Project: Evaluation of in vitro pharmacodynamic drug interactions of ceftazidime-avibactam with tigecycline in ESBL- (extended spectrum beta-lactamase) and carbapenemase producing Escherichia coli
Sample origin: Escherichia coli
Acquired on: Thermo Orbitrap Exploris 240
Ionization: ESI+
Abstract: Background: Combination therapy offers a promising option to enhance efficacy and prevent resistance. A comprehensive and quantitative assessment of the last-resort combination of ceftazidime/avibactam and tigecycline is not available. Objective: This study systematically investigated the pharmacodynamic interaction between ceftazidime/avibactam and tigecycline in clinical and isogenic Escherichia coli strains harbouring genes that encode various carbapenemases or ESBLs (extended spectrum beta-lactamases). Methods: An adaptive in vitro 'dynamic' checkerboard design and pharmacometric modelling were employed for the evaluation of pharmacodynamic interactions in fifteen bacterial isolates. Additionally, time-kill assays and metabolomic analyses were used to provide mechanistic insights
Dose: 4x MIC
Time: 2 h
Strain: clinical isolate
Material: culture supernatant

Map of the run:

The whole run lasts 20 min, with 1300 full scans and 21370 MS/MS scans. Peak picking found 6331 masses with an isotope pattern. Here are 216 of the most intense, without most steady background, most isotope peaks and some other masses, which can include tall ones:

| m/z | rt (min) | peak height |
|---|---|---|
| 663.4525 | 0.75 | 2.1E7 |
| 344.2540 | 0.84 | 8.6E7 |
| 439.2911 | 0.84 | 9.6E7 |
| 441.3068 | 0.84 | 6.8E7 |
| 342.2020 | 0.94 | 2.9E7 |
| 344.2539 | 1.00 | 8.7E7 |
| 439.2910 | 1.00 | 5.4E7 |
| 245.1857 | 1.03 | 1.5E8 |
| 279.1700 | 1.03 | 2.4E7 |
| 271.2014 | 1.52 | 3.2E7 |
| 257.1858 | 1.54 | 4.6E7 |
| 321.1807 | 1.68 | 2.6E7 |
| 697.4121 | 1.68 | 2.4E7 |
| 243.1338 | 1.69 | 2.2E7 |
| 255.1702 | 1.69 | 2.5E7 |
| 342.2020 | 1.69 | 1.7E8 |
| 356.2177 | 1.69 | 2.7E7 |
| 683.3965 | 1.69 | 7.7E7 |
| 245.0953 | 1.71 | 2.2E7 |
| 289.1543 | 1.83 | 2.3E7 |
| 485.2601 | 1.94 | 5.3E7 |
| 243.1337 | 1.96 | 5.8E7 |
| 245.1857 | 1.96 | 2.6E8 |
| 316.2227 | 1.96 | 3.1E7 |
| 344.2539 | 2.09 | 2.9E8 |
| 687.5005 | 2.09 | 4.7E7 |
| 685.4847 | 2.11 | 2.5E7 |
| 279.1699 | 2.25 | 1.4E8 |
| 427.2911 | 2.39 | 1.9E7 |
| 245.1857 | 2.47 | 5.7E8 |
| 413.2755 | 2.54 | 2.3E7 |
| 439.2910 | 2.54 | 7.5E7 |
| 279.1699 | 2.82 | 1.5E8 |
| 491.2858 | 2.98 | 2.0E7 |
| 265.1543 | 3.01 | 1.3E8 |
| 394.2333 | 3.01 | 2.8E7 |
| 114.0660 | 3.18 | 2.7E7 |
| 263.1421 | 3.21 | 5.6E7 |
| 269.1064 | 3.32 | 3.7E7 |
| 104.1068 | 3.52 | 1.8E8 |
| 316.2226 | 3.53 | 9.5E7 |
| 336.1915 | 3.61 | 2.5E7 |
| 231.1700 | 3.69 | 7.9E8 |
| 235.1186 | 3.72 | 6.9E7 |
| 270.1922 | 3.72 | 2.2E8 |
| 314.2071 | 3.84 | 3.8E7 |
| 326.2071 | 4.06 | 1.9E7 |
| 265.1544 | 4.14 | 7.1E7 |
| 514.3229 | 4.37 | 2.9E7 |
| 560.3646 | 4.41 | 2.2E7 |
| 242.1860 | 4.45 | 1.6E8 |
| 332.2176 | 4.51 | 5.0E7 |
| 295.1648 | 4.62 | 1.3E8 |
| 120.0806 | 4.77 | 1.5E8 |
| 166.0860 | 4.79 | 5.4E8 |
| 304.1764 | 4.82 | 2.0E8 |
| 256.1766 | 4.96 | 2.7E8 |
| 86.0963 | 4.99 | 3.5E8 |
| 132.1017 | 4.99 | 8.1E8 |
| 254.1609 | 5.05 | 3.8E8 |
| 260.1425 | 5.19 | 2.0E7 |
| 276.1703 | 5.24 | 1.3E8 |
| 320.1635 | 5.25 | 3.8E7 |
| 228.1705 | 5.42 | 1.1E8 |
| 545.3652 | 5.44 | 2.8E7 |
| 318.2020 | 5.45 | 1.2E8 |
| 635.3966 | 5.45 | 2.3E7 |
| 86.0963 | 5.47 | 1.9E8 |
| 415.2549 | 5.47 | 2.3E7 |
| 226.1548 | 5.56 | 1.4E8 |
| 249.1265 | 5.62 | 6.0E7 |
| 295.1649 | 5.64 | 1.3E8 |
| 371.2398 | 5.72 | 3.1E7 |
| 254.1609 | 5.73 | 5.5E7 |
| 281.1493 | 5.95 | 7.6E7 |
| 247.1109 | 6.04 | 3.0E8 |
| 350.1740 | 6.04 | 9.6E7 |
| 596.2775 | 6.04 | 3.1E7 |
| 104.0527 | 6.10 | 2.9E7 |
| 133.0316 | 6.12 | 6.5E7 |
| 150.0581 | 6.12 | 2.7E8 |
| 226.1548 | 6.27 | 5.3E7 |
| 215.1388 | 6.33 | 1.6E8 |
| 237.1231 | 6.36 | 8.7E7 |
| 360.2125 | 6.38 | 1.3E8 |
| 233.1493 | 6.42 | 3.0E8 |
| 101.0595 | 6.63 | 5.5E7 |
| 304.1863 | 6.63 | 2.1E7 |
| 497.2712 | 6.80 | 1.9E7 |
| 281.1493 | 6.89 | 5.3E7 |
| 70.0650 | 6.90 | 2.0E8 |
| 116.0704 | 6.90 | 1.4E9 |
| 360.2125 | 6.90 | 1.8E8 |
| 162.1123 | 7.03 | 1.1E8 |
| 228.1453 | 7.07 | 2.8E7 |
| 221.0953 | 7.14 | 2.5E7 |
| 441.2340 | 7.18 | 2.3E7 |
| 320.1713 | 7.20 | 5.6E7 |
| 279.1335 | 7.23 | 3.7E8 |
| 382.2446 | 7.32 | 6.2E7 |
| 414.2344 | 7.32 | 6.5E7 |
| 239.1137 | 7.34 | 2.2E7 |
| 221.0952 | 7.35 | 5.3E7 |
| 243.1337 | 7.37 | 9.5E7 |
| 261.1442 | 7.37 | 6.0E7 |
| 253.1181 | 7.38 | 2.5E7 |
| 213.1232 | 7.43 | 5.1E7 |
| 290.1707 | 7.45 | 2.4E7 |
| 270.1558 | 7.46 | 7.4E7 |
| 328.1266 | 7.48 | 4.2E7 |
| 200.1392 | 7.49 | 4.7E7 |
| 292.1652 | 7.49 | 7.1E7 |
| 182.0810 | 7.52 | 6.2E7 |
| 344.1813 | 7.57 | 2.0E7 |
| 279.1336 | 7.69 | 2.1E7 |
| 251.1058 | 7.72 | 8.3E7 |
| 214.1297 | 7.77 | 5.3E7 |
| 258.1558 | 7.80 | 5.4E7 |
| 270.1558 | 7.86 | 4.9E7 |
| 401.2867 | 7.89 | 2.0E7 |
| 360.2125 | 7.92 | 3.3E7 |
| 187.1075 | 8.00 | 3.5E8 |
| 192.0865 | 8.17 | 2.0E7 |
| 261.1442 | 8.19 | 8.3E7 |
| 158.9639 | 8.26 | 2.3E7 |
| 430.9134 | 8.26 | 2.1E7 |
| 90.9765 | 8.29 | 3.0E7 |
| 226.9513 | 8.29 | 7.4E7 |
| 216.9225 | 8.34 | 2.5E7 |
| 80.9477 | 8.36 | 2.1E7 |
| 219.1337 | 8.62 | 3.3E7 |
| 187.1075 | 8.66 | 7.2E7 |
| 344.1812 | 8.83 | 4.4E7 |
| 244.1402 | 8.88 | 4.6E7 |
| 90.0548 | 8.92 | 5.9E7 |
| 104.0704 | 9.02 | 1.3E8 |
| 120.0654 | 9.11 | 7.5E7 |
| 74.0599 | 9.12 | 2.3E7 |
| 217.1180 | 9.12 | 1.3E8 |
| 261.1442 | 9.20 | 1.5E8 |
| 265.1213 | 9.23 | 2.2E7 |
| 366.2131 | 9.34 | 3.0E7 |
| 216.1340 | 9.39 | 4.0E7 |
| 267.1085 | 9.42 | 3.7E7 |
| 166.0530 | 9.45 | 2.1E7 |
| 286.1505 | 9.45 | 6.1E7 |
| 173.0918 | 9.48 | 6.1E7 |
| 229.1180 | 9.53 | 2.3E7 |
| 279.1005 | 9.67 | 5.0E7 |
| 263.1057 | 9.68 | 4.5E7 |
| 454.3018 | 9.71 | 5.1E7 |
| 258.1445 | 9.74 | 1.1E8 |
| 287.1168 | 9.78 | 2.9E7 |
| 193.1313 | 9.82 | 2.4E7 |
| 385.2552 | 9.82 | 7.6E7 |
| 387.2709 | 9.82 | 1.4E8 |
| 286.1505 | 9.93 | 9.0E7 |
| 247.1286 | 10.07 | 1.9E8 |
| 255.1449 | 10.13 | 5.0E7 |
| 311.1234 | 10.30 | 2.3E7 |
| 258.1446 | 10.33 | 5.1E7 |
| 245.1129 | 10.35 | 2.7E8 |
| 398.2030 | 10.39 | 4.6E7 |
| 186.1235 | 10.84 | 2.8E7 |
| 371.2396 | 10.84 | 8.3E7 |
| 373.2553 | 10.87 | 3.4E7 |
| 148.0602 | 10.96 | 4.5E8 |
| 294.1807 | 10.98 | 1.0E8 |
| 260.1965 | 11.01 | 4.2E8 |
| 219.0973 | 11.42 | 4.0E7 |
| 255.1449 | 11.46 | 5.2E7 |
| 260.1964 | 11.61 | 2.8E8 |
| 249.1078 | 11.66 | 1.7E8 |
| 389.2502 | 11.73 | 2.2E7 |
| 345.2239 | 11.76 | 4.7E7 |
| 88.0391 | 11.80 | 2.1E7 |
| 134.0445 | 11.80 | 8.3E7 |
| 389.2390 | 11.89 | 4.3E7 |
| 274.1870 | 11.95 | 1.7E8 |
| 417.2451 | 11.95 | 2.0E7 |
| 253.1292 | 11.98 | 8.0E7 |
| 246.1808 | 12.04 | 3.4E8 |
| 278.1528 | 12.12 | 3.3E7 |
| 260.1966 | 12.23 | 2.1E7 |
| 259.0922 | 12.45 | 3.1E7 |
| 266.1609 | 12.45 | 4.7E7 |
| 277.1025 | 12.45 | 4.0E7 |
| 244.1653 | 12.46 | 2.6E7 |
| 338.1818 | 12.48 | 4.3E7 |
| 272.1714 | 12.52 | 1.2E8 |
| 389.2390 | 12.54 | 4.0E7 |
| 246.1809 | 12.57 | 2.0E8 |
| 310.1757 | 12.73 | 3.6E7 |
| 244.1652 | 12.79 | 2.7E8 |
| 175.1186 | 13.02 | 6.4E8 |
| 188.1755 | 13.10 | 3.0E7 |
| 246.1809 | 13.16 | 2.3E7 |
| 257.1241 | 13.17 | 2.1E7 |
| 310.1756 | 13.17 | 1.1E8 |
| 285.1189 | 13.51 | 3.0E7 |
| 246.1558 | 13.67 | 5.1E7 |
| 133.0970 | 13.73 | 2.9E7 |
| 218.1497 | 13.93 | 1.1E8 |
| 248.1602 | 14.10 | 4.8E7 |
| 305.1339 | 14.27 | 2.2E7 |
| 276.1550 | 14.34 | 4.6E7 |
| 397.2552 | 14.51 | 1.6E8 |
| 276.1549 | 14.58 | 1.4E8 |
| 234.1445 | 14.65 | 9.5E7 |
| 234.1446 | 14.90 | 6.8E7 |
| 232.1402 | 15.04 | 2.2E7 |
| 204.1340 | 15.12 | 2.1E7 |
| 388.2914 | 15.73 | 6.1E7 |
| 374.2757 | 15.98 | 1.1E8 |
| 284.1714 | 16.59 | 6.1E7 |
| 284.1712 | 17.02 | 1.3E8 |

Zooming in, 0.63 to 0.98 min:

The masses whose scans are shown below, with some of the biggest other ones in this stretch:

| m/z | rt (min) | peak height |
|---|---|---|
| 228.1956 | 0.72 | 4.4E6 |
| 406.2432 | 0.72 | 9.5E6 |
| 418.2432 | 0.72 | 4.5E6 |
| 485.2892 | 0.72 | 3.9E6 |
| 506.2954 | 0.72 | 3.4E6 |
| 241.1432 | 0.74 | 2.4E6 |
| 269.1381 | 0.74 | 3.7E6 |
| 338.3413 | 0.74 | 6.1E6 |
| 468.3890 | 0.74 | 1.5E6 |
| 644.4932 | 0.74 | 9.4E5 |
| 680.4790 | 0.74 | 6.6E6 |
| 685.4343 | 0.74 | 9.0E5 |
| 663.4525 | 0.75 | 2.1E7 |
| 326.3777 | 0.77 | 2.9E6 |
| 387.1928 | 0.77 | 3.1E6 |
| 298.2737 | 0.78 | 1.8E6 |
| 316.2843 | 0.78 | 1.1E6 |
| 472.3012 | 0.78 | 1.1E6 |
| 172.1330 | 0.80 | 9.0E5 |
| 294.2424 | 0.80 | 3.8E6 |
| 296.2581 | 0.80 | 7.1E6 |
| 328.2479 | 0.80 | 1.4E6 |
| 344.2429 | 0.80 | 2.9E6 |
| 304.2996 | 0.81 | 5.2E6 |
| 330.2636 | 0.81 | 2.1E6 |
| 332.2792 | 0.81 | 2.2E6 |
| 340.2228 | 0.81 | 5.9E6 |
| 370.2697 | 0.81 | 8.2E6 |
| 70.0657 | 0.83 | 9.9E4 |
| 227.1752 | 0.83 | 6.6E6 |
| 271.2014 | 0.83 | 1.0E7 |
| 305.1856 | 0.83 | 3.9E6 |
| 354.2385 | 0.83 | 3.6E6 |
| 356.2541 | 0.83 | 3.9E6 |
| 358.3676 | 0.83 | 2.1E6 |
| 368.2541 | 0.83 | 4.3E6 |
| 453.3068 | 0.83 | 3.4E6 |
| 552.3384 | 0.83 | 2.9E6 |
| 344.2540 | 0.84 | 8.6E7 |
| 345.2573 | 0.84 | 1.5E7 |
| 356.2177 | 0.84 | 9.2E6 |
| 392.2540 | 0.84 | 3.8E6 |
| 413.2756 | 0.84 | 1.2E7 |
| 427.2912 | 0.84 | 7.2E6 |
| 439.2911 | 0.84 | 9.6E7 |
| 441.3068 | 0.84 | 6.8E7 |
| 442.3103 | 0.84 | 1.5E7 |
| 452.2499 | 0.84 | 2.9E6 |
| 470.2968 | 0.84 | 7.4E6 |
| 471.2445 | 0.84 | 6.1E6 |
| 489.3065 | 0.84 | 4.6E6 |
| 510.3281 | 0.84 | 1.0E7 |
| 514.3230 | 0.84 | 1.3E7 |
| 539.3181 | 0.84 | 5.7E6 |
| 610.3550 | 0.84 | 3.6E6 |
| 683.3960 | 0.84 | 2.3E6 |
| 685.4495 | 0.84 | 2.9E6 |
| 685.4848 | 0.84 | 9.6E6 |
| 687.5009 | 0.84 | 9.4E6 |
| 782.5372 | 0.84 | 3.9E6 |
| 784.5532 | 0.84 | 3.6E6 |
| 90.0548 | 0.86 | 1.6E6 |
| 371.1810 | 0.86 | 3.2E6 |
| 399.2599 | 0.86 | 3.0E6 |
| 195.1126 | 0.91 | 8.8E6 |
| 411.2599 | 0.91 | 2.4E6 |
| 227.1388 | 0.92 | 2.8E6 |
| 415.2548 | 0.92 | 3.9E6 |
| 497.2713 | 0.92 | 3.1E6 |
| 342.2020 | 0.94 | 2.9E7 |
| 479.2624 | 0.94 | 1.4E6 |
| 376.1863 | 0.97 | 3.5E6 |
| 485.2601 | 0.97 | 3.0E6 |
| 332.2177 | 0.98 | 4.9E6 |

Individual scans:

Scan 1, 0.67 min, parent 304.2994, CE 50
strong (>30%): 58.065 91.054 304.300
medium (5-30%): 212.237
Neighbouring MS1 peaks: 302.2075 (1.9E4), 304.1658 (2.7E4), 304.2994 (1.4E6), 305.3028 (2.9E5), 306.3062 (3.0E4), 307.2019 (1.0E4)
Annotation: [M]+ of C21H38N: Benzododecinium, CCCCCCCCCCCC[N+](C)(C)Cc1ccccc1, or an isomer much like it.
Fragment ions: m/z 304.300 precursor; m/z 212.237 C14H30N+ (loss of C7H8); m/z 91.054 C7H7+; m/z 58.065 C3H8N+

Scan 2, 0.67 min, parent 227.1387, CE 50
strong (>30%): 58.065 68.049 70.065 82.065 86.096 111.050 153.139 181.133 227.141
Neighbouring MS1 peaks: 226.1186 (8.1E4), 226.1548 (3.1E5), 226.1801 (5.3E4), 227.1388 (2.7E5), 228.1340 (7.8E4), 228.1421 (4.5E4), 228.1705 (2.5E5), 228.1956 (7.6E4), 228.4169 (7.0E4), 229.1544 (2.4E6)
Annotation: Likely formula C11H18N2O3 ([M+H]+, ion C11H19N2O3+). Class: Carboxylic acids and derivatives.
Fragment ions: m/z 227.141 precursor; m/z 181.133 C10H17N2O+ (loss of CH2O2); m/z 153.139 C9H17N2+ (loss of C2H2O3); m/z 86.096 C5H12N+ (loss of C6H7NO3); m/z 82.065 C5H8N+ (loss of C6H11NO3); m/z 70.065 C4H8N+ (loss of C7H11NO3); m/z 68.049 C4H6N+ (loss of C7H13NO3); m/z 58.065 C3H8N+ (loss of C8H11NO3)
Structure candidates for C11H18N2O3 [M+H]+, most likely first: cyclo(L-Leu-L-4-Hyp), CC(C)CC1NC(=O)C2CC(O)CN2C1=O, p=0.12; CC(C)CC1NC(=O)C2C(O)CCN2C1=O, p=0.10; CCC(C)C1NC(=O)C2C(O)CCN2C1=O, p=0.07; CCC(C)C1NC(=O)C2CCC(O)N2C1=O, p=0.04; Staphyloamide A, CCC(C)C1NC(=O)C2(O)CCCN2C1=O, p=0.04; none of these, p=0.63

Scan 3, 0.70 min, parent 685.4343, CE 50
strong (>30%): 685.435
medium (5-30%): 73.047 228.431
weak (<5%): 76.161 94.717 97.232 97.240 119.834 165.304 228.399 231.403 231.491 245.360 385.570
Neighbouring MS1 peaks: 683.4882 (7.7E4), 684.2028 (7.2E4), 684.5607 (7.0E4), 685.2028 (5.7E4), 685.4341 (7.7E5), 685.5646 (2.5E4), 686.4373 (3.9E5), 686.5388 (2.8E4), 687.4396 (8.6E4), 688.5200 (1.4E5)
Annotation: Tentative composition C42H63NaO4P+. Another ion of the same compound would help confirm this.

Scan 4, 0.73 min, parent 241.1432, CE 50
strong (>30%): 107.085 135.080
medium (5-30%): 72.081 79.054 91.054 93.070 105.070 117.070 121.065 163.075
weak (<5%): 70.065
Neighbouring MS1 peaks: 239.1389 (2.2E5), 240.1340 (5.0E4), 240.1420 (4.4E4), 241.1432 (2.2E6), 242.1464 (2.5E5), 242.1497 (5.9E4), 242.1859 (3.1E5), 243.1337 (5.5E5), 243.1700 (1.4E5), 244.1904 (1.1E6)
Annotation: Likely formula C13H20O4 ([M+H]+, ion C13H21O4+).
Fragment ions: m/z 163.075 C10H11O2+; m/z 135.080 C9H11O+ (loss of C4H10O3); m/z 121.065 C8H9O+ (loss of C5H12O3); m/z 117.070 C9H9+; m/z 107.085 C8H11+ (loss of C5H10O4); m/z 105.070 C8H9+ (loss of C5H12O4); m/z 93.070 C7H9+ (loss of C6H12O4); m/z 91.054 C7H7+ (loss of C6H14O4); m/z 79.054 C6H7+ (loss of C7H14O4)
Structure candidates for C13H20O4 [M+H]+, most likely first: CCOC(=O)C(C)=CC1C(C(=O)OC)C1(C)C, p=0.12; 1-O-ethyl 9-O-methyl (2E,7E)-2-methylnona-2,7-dienedioate, CCOC(=O)C(C)=CCCCC=CC(=O)OC, p=0.06; CCOC(=O)C1C(C=C(C)C(=O)OC)C1(C)C, p=0.05; CCOC(=O)C(C)=CC=CCC(C)C(=O)OC, p=0.04; none of these, p=0.73

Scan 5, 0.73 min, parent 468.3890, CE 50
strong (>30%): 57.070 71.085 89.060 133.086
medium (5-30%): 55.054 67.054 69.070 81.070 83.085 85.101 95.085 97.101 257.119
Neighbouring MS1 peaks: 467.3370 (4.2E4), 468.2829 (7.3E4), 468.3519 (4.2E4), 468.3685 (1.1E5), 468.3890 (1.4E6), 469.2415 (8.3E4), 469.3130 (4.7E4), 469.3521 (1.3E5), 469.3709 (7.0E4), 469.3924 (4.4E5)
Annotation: [M+NH4]+ of C24H50O7; a weak lead is Hexaethylene glycol monododecyl ether, CCCCCCCCCCCCOCCOCCOCCOCCOCCOCCO or something close to it.
Fragment ions: m/z 97.101 C7H13+; m/z 95.085 C7H11+; m/z 85.101 C6H13+; m/z 83.085 C6H11+; m/z 81.070 C6H9+; m/z 71.085 C5H11+; m/z 69.070 C5H9+; m/z 67.054 C5H7+; m/z 57.070 C4H9+; m/z 55.054 C4H7+

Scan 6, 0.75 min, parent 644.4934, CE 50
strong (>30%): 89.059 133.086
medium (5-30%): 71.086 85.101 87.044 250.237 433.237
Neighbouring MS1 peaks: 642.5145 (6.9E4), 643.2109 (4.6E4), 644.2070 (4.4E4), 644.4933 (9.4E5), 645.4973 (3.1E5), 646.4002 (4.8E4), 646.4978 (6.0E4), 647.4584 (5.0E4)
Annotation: Likely formula C32H66O11 ([M+NH4]+, ion C32H70NO11+).
Fragment ions: m/z 133.086 C6H13O3+; m/z 89.059 C4H9O2+; m/z 87.044 C4H7O2+; m/z 85.101 C6H13+; m/z 71.086 C5H11+
Structure candidates for C32H66O11 [M+NH4]+, most likely first: CCCCCCCCCCCCOCCOCCOCCOCCOCCOCCOCCOCCOCCOCCO, p=0.53; none of these, p=0.47

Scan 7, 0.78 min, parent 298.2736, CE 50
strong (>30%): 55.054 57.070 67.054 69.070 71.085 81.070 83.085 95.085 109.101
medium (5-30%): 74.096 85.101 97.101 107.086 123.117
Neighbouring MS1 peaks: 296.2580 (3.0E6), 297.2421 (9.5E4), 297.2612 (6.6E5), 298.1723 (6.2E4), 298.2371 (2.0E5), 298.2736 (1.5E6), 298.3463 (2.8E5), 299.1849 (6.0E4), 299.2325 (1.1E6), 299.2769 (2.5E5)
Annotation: Ion formula C18H36NO2+; adduct and structure open.
Fragment ions: m/z 123.117 C9H15+ (loss of C9H21NO2); m/z 109.101 C8H13+ (loss of C10H23NO2); m/z 107.086 C8H11+; m/z 97.101 C7H13+; m/z 95.085 C7H11+; m/z 85.101 C6H13+; m/z 83.085 C6H11+; m/z 81.070 C6H9+; m/z 71.085 C5H11+; m/z 69.070 C5H9+; m/z 67.054 C5H7+; m/z 57.070 C4H9+; m/z 55.054 C4H7+

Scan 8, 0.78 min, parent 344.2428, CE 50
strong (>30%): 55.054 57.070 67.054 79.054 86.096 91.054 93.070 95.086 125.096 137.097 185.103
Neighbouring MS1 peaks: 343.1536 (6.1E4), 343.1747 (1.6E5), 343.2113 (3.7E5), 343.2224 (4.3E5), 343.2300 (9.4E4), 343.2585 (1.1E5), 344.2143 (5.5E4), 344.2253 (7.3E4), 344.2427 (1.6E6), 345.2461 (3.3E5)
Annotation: Tentative composition C18H34NO5+.
Fragment ions: m/z 137.097 C9H13O+; m/z 125.096 C8H13O+; m/z 95.086 C7H11+; m/z 93.070 C7H9+; m/z 91.054 C7H7+; m/z 86.096 C5H12N+; m/z 79.054 C6H7+; m/z 67.054 C5H7+; m/z 57.070 C4H9+; m/z 55.054 C4H7+
Structure candidates for C18H33NO5 [M+H]+, most likely first: 10-hydroxy-9-nitrooctadec-12-enoic acid, CCCCCC=CCC(O)C(CCCCCCCC(=O)O)[N+](=O)[O-], p=0.15; none of these, p=0.85

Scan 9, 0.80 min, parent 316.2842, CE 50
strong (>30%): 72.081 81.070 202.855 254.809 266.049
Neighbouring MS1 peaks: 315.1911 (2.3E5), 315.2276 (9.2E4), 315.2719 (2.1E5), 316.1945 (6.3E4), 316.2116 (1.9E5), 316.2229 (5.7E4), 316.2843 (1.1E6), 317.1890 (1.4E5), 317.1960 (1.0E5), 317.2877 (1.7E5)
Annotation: Ion formula C18H38NO3+; adduct and structure open.
Fragment ions: m/z 81.070 C6H9+; m/z 72.081 C4H10N+

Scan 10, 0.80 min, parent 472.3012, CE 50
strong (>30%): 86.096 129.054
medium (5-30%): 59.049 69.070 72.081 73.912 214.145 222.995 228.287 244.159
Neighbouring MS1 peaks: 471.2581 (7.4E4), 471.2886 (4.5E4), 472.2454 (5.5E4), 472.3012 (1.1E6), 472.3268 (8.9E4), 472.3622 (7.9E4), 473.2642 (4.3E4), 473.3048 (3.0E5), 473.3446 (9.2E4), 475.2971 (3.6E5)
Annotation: Ion formula C23H42N3O7+; adduct and structure open. Another ion of the same compound would help confirm this.
Fragment ions: m/z 129.054 C6H9O3+; m/z 86.096 C5H12N+; m/z 72.081 C4H10N+; m/z 69.070 C5H9+; m/z 59.049 C3H7O+

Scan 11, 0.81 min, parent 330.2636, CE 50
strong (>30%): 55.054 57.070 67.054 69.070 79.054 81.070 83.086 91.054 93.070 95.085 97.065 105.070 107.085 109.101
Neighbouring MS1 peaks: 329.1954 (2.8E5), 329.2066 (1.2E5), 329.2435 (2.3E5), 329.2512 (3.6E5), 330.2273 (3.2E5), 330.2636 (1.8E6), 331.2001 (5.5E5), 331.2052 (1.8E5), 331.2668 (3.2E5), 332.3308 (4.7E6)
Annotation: Ion formula C18H36NO4+; adduct and structure open.
Fragment ions: m/z 109.101 C8H13+; m/z 107.085 C8H11+; m/z 105.070 C8H9+; m/z 97.065 C6H9O+; m/z 95.085 C7H11+; m/z 93.070 C7H9+; m/z 91.054 C7H7+; m/z 83.086 C6H11+; m/z 81.070 C6H9+; m/z 79.054 C6H7+; m/z 69.070 C5H9+; m/z 67.054 C5H7+; m/z 57.070 C4H9+; m/z 55.054 C4H7+

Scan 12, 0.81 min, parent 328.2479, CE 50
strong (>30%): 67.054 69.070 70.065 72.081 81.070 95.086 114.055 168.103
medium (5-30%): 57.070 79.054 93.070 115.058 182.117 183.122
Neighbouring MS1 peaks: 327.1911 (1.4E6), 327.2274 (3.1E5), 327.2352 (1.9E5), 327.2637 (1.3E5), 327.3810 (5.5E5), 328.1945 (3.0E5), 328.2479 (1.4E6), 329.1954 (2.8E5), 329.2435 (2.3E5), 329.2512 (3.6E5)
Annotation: Ion formula C18H34NO4+; adduct and structure open.
Fragment ions: m/z 182.117 C10H16NO2+ (loss of C8H18O2); m/z 168.103 C9H14NO2+ (loss of C9H20O2); m/z 114.055 C5H8NO2+; m/z 95.086 C7H11+; m/z 93.070 C7H9+; m/z 81.070 C6H9+; m/z 79.054 C6H7+; m/z 72.081 C4H10N+; m/z 70.065 C4H8N+; m/z 69.070 C5H9+; m/z 67.054 C5H7+; m/z 57.070 C4H9+
Structure candidates for C18H33NO4 [M+H]+, most likely first: 10-nitrooleic acid, CCCCCCCCC(=CCCCCCCCC(=O)O)[N+](=O)[O-], p=0.28; 9-nitrooctadecenoic acid, CCCCCCCCC=C(CCCCCCCC(=O)O)[N+](=O)[O-], p=0.07; none of these, p=0.65

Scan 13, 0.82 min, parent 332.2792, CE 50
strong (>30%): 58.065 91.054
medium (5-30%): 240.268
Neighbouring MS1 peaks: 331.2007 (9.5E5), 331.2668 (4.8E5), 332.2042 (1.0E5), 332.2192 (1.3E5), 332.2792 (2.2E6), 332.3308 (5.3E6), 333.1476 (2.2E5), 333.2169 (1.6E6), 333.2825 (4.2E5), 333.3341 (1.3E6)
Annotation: Ion formula C18H38NO4+; adduct and structure open. Class: Fatty Acyls.
Fragment ions: m/z 240.268 C16H34N+ (loss of C2H4O4); m/z 91.054 C7H7+

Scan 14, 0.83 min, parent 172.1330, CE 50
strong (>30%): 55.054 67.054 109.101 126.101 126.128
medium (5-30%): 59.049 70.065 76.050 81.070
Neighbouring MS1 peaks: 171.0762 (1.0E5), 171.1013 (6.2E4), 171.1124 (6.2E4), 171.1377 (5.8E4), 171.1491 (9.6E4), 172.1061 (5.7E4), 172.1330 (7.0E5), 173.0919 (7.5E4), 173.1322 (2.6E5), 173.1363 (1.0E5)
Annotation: Likely formula C9H17NO2 ([M+H]+, ion C9H18NO2+).
Fragment ions: m/z 126.128 C8H16N+ (loss of CH2O2); m/z 109.101 C8H13+ (loss of CH5NO2); m/z 81.070 C6H9+ (loss of C3H9NO2); m/z 70.065 C4H8N+ (loss of C5H10O2); m/z 67.054 C5H7+ (loss of C4H11NO2); m/z 59.049 C3H7O+ (loss of C6H11NO); m/z 55.054 C4H7+ (loss of C5H11NO2)

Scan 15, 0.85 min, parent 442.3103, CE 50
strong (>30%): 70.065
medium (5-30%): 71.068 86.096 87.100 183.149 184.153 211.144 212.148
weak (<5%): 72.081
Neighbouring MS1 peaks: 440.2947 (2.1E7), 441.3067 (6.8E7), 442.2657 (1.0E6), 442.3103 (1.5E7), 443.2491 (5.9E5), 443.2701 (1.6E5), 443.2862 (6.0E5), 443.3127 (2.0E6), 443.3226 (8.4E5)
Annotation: Likely formula C22H40N4O5 ([M+H]+, ion C22H41N4O5+). The selected precursor is its M+1 isotope peak.

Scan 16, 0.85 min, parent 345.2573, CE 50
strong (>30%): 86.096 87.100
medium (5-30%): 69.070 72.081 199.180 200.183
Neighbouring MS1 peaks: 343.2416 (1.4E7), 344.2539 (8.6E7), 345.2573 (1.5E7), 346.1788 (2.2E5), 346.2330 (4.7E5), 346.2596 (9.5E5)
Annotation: [M+H]+ of C17H33N3O4; a weak lead is Leu-Ile-Val, CCC(C)C(NC(=O)C(N)CC(C)C)C(=O)NC(C(=O)O)C(C)C or something close to it. The selected precursor is its M+1 isotope peak.

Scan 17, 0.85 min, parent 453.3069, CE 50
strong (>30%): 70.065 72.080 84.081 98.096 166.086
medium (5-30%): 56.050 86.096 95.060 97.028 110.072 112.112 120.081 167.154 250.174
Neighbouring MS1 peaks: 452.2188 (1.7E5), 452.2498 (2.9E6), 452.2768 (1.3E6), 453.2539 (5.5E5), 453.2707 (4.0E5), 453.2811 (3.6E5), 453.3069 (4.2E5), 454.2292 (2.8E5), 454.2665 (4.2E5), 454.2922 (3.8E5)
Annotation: Tentative formulas, best first: C23H41N4O5+, score 0.65. If right, neutral C23H40N4O5, [M+H]+. Assuming C23H41N4O5+: assigned product ions: 167.154 C10H19N2+, 166.086 C9H12NO2+, 120.081 C8H10N+, 112.112 C7H14N+, 110.072 C5H8N3+, 98.096 C6H12N+, 97.028 C5H5O2+, 95.060 C5H7N2+, 86.096 C5H12N+, 84.081 C5H10N+, 72.080 C4H10N+, 70.065 C4H8N+, 56.050 C3H6N+. The spectrum may be mixed.

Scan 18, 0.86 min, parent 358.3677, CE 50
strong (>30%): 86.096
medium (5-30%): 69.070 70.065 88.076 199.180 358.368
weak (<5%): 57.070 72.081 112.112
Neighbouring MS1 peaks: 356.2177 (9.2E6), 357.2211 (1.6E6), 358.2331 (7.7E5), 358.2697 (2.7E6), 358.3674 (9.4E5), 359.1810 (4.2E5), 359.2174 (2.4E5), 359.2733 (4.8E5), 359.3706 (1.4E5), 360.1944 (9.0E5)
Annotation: Ion formula C22H48NO2+; adduct and structure open. A better scan would help confirm this. The spectrum may be mixed.
Fragment ions: m/z 358.368 precursor; m/z 112.112 C7H14N+; m/z 88.076 C4H10NO+; m/z 86.096 C5H12N+; m/z 72.081 C4H10N+; m/z 70.065 C4H8N+; m/z 69.070 C5H9+; m/z 57.070 C4H9+

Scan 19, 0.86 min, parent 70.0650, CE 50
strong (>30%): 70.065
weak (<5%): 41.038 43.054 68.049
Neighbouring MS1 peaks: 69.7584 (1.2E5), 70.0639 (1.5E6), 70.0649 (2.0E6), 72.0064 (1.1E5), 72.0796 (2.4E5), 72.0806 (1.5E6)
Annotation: Ion formula C4H8N+; adduct and structure open.
Fragment ions: m/z 70.065 precursor; m/z 43.054 C3H7+ (loss of HCN); m/z 41.038 C3H5+ (loss of CH3N)

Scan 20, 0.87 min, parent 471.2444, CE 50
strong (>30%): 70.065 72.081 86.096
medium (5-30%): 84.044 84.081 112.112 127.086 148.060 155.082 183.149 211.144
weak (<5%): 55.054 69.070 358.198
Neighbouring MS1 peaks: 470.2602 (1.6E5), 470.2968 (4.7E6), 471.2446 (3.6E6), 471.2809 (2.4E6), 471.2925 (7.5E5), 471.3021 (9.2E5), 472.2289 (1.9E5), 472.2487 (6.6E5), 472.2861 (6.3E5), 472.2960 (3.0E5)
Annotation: Likely formula C21H34N4O8 ([M+H]+, ion C21H35N4O8+). The spectrum may be mixed.
Fragment ions: m/z 358.198 C16H28N3O6+ (loss of C5H7NO2); m/z 211.144 C11H19N2O2+; m/z 183.149 C10H19N2O+; m/z 155.082 C7H11N2O2+; m/z 148.060 C5H10NO4+; m/z 127.086 C6H11N2O+; m/z 112.112 C7H14N+; m/z 86.096 C5H12N+; m/z 84.081 C5H10N+; m/z 84.044 C4H6NO+; m/z 72.081 C4H10N+; m/z 70.065 C4H8N+; m/z 69.070 C5H9+; m/z 55.054 C4H7+
Structure candidates for C21H34N4O8 [M+H]+, most likely first: CCC(C)C(NC(=O)C1CCC(=O)N1)C(=O)NC(C(=O)NC(CCC(=O)O)C(=O)O)C(C)C (in silico), p=0.15; CC(C)CC(NC(=O)C1CCC(=O)N1)C(=O)NC(C(=O)NC(CCC(=O)O)C(=O)O)C(C)C (in silico), p=0.03; none of these, p=0.82

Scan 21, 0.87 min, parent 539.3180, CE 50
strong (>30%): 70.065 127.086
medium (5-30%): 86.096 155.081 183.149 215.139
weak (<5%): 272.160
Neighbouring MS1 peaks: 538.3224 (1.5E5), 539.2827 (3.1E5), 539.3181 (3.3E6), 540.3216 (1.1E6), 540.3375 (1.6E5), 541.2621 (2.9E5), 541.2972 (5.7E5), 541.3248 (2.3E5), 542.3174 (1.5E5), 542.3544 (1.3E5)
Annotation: [M+H]+ of C25H42N6O7; a weak lead is CCC(C)C(NC(=O)C1CCCN1C(=O)CN)C(=O)NCC(=O)N1CCCC1C(=O)NC(C(=O)O)C(C)C or something close to it.
Fragment ions: m/z 272.160 C12H22N3O4+; m/z 215.139 C10H19N2O3+; m/z 183.149 C10H19N2O+; m/z 155.081 C7H11N2O2+; m/z 127.086 C6H11N2O+; m/z 86.096 C5H12N+; m/z 70.065 C4H8N+
Structure candidates for C25H42N6O7 [M+H]+, most likely first: CCC(C)C(NC(=O)C1CCCN1C(=O)CN)C(=O)NCC(=O)N1CCCC1C(=O)NC(C(=O)O)C(C)C, p=0.18; CC(C)CC(NC(=O)C1CCCN1C(=O)CN)C(=O)NCC(=O)N1CCCC1C(=O)NC(C(=O)O)C(C)C (in silico), p=0.05; none of these, p=0.77

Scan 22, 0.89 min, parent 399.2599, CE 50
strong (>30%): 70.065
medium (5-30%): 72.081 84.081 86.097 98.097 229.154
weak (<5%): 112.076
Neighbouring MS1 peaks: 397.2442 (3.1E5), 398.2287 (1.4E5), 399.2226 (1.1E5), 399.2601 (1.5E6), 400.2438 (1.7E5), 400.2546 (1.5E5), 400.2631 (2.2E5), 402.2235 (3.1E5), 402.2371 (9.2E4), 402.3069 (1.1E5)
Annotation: [M+H]+ of C19H34N4O5; a weak lead is CCC(C)C(NC(=O)C1CCCN1C(=O)C(NC(=O)C(C)N)C(C)C)C(=O)O or something close to it.
Fragment ions: m/z 229.154 C11H21N2O3+ (loss of C8H14N2O2); m/z 112.076 C6H10NO+; m/z 98.097 C6H12N+; m/z 86.097 C5H12N+; m/z 84.081 C5H10N+; m/z 72.081 C4H10N+; m/z 70.065 C4H8N+
Structure candidates for C19H34N4O5 [M+H]+, most likely first: CCC(C)C(NC(=O)C1CCCN1C(=O)C(NC(=O)C(C)N)C(C)C)C(=O)O, p=0.19; CC(C)CC(NC(=O)C1CCCN1C(=O)C(NC(=O)C(C)N)C(C)C)C(=O)O (in silico), p=0.03; none of these, p=0.78

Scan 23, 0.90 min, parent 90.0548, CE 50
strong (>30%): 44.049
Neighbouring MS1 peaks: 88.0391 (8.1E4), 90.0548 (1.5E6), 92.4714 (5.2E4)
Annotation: Likely formula C3H7NO2 ([M+H]+, ion C3H8NO2+). A better scan would help confirm this.
Fragment ions: m/z 44.049 C2H6N+ (loss of CH2O2)
Structure candidates for C3H7NO2 [M+H]+, most likely first: Alanine, CC(N)C(=O)O, p=0.26; none of these, p=0.74

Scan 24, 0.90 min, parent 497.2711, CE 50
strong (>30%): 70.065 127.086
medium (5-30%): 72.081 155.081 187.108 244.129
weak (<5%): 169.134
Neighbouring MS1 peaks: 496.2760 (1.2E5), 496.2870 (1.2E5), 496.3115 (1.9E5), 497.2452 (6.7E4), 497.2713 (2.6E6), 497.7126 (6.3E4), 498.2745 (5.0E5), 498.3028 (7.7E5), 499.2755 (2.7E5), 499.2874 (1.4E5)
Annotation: [M+H]+ of C22H36N6O7; a weak lead is CC(NC(=O)C1CCCN1C(=O)CNC(=O)C(NC(=O)C1CCCN1C(=O)CN)C(C)C)C(=O)O or something close to it.
Fragment ions: m/z 244.129 C10H18N3O4+; m/z 187.108 C8H15N2O3+; m/z 169.134 C9H17N2O+; m/z 155.081 C7H11N2O2+; m/z 127.086 C6H11N2O+; m/z 72.081 C4H10N+; m/z 70.065 C4H8N+
Structure candidates for C22H36N6O7 [M+H]+, most likely first: CC(NC(=O)C1CCCN1C(=O)CNC(=O)C(NC(=O)C1CCCN1C(=O)CN)C(C)C)C(=O)O, p=0.41; none of these, p=0.59

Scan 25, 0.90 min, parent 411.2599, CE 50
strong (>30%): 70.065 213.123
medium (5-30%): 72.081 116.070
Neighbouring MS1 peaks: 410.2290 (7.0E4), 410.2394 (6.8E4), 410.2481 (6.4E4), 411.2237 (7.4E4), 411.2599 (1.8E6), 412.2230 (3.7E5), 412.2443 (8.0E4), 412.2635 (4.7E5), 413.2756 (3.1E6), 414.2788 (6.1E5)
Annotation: [M+H]+ of C20H34N4O5; a weak lead is CC(C)C(N)C(=O)NC(C(=O)N1CCCC1C(=O)N1CCCC1C(=O)O)C(C)C or something close to it.
Fragment ions: m/z 213.123 C10H17N2O3+ (loss of C10H18N2O2); m/z 116.070 C5H10NO2+; m/z 72.081 C4H10N+; m/z 70.065 C4H8N+
Structure candidates for C20H34N4O5 [M+H]+, most likely first: CC(C)C(N)C(=O)NC(C(=O)N1CCCC1C(=O)N1CCCC1C(=O)O)C(C)C, p=0.43; none of these, p=0.57

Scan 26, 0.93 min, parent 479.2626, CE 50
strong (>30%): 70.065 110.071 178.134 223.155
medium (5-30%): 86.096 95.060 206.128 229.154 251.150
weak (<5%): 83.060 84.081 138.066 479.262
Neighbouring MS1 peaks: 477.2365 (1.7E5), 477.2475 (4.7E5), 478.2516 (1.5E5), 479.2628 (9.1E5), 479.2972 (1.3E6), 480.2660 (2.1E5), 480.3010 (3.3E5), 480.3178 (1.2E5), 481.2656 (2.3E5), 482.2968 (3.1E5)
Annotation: Likely formula C22H40N4O5 ([M+K]+, ion C22H40KN4O5+). Another ion of the same compound would help confirm this. The spectrum may be mixed.
Fragment ions: m/z 479.262 precursor; m/z 251.150 C12H19N4O2+; m/z 229.154 C11H21N2O3+; m/z 223.155 C11H19N4O+; m/z 206.128 C11H16N3O+; m/z 178.134 C10H16N3+; m/z 138.066 C6H8N3O+; m/z 110.071 C5H8N3+; m/z 95.060 C5H7N2+; m/z 86.096 C5H12N+; m/z 84.081 C5H10N+; m/z 83.060 C4H7N2+; m/z 70.065 C4H8N+

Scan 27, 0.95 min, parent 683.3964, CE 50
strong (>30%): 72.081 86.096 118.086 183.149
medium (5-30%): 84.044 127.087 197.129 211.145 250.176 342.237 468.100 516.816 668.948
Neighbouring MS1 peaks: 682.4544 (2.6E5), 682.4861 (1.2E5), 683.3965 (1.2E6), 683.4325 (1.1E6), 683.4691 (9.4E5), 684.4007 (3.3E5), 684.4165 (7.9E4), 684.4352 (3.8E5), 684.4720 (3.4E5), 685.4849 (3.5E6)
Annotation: Likely formula C16H27N3O5 ([2M+H]+, ion C32H55N6O10+). Another ion of the same compound would help confirm this. The spectrum may be mixed.
Fragment ions: m/z 250.176 C10H24N3O4+; m/z 211.145 C11H19N2O2+; m/z 197.129 C10H17N2O2+; m/z 183.149 C10H19N2O+; m/z 127.087 C6H11N2O+; m/z 118.086 C5H12NO2+; m/z 86.096 C5H12N+; m/z 84.044 C4H6NO+; m/z 72.081 C4H10N+

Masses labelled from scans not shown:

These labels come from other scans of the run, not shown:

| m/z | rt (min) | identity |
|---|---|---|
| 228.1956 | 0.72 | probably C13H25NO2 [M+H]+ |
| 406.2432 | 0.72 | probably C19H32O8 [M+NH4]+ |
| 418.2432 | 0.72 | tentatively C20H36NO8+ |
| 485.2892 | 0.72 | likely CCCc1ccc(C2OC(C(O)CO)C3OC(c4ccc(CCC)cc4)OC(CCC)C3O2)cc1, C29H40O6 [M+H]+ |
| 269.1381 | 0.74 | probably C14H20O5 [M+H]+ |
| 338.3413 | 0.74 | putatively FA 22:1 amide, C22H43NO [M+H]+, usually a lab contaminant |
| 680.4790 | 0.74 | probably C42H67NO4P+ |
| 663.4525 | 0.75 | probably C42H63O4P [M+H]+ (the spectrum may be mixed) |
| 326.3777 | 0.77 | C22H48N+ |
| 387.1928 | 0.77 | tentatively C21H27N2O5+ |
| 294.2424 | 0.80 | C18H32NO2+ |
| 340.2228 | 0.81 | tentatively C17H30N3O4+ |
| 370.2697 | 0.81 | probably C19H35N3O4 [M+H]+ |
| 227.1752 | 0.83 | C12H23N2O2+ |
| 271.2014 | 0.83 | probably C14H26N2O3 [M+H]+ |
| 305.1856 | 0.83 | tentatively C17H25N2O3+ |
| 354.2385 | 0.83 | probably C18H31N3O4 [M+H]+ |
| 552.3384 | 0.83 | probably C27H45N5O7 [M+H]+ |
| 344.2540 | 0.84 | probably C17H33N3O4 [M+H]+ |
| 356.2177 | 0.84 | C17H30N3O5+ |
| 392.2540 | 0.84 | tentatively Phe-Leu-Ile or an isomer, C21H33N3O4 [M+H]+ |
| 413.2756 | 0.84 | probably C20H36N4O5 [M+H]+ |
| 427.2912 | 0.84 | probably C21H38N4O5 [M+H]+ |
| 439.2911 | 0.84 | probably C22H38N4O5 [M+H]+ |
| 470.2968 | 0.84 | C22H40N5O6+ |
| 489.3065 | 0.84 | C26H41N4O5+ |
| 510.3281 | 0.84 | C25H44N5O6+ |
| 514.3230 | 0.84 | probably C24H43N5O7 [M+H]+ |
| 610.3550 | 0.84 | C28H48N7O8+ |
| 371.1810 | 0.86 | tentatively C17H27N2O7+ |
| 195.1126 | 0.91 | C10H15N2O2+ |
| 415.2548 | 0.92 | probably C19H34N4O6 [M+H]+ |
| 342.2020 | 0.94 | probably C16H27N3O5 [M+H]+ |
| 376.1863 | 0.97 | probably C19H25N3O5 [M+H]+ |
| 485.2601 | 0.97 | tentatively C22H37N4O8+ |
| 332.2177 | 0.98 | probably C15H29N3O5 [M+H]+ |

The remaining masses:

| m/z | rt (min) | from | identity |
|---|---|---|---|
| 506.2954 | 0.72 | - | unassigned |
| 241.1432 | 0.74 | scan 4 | probably C13H20O4 [M+H]+ |
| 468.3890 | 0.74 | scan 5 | tentatively Hexaethylene glycol monododecyl ether or an isomer, C24H50O7 [M+NH4]+, usually a lab contaminant |
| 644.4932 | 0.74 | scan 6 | probably C32H66O11 [M+NH4]+ |
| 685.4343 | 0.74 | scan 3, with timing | probably [M+Na]+ of the molecule that gives 663.4525 (C42H63O4P) |
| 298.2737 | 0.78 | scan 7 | C18H36NO2+ |
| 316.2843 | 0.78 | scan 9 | C18H38NO3+ |
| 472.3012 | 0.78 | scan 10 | probably C23H42N3O7+ |
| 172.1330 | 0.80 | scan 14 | probably C9H17NO2 [M+H]+ |
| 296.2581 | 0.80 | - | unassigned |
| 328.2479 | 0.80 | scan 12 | C18H34NO4+ |
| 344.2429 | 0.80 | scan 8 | tentatively C18H34NO5+ |
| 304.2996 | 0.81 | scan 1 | Benzododecinium or an isomer, C21H38N [M]+, usually a lab contaminant |
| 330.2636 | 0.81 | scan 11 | C18H36NO4+ |
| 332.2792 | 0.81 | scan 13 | C18H38NO4+ |
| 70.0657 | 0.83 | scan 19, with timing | C4H8N+, probably an in-source fragment of the molecule that gives 539.3181 (C25H42N6O7) |
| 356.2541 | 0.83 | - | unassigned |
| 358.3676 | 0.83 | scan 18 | probably C22H48NO2+ (the spectrum may be mixed) |
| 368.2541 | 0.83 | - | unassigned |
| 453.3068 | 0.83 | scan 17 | unassigned |
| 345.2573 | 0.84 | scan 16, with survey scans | probably an isotope peak of 344.2540 |
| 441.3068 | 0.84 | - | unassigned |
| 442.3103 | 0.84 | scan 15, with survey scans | probably an isotope peak of 441.3068 |
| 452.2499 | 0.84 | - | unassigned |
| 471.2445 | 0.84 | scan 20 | probably C21H34N4O8 [M+H]+ (the spectrum may be mixed) |
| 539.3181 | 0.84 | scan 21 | tentatively CCC(C)C(NC(=O)C1CCCN1C(=O)CN)C(=O)NCC(=O)N1CCCC1C(=O)NC(C(=O)O)C(C)C or an isomer, C25H42N6O7 [M+H]+ |
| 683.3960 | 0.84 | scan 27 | probably C16H27N3O5 [2M+H]+ (the spectrum may be mixed) |
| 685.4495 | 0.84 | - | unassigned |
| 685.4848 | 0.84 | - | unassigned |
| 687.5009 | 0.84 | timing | probably [2M+H]+ of the molecule that gives 344.2540 (C17H33N3O4) |
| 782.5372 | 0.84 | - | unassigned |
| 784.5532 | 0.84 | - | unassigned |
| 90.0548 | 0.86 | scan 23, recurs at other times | probably C3H7NO2 [M+H]+ (perhaps background, or a peak's tail) |
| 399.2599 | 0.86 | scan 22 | tentatively CCC(C)C(NC(=O)C1CCCN1C(=O)C(NC(=O)C(C)N)C(C)C)C(=O)O or an isomer, C19H34N4O5 [M+H]+ |
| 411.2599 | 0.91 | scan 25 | tentatively CC(C)C(N)C(=O)NC(C(=O)N1CCCC1C(=O)N1CCCC1C(=O)O)C(C)C or an isomer, C20H34N4O5 [M+H]+ |
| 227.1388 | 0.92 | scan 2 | probably C11H18N2O3 [M+H]+ |
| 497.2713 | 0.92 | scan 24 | tentatively CC(NC(=O)C1CCCN1C(=O)CNC(=O)C(NC(=O)C1CCCN1C(=O)CN)C(C)C)C(=O)O or an isomer, C22H36N6O7 [M+H]+ |
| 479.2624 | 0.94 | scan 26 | probably C22H40N4O5 [M+K]+ (the spectrum may be mixed) |

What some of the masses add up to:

- At 0.75 min, 2 masses probably come from one molecule, C42H63O4P: 663.4525 [M+H]+ and 685.4343 [M+Na]+.
- At 0.84 min, 2 masses probably come from one molecule, tentatively CCC(C)C(NC(=O)C1CCCN1C(=O)CN)C(=O)NCC(=O)N1CCCC1C(=O)NC(C(=O)O)C(C)C or an isomer (C25H42N6O7): 539.3181 [M+H]+ and 70.0657 fragment.
- At 0.84 min, 2 masses probably come from one molecule, C17H33N3O4: 344.2540 [M+H]+ and 687.5009 [2M+H]+.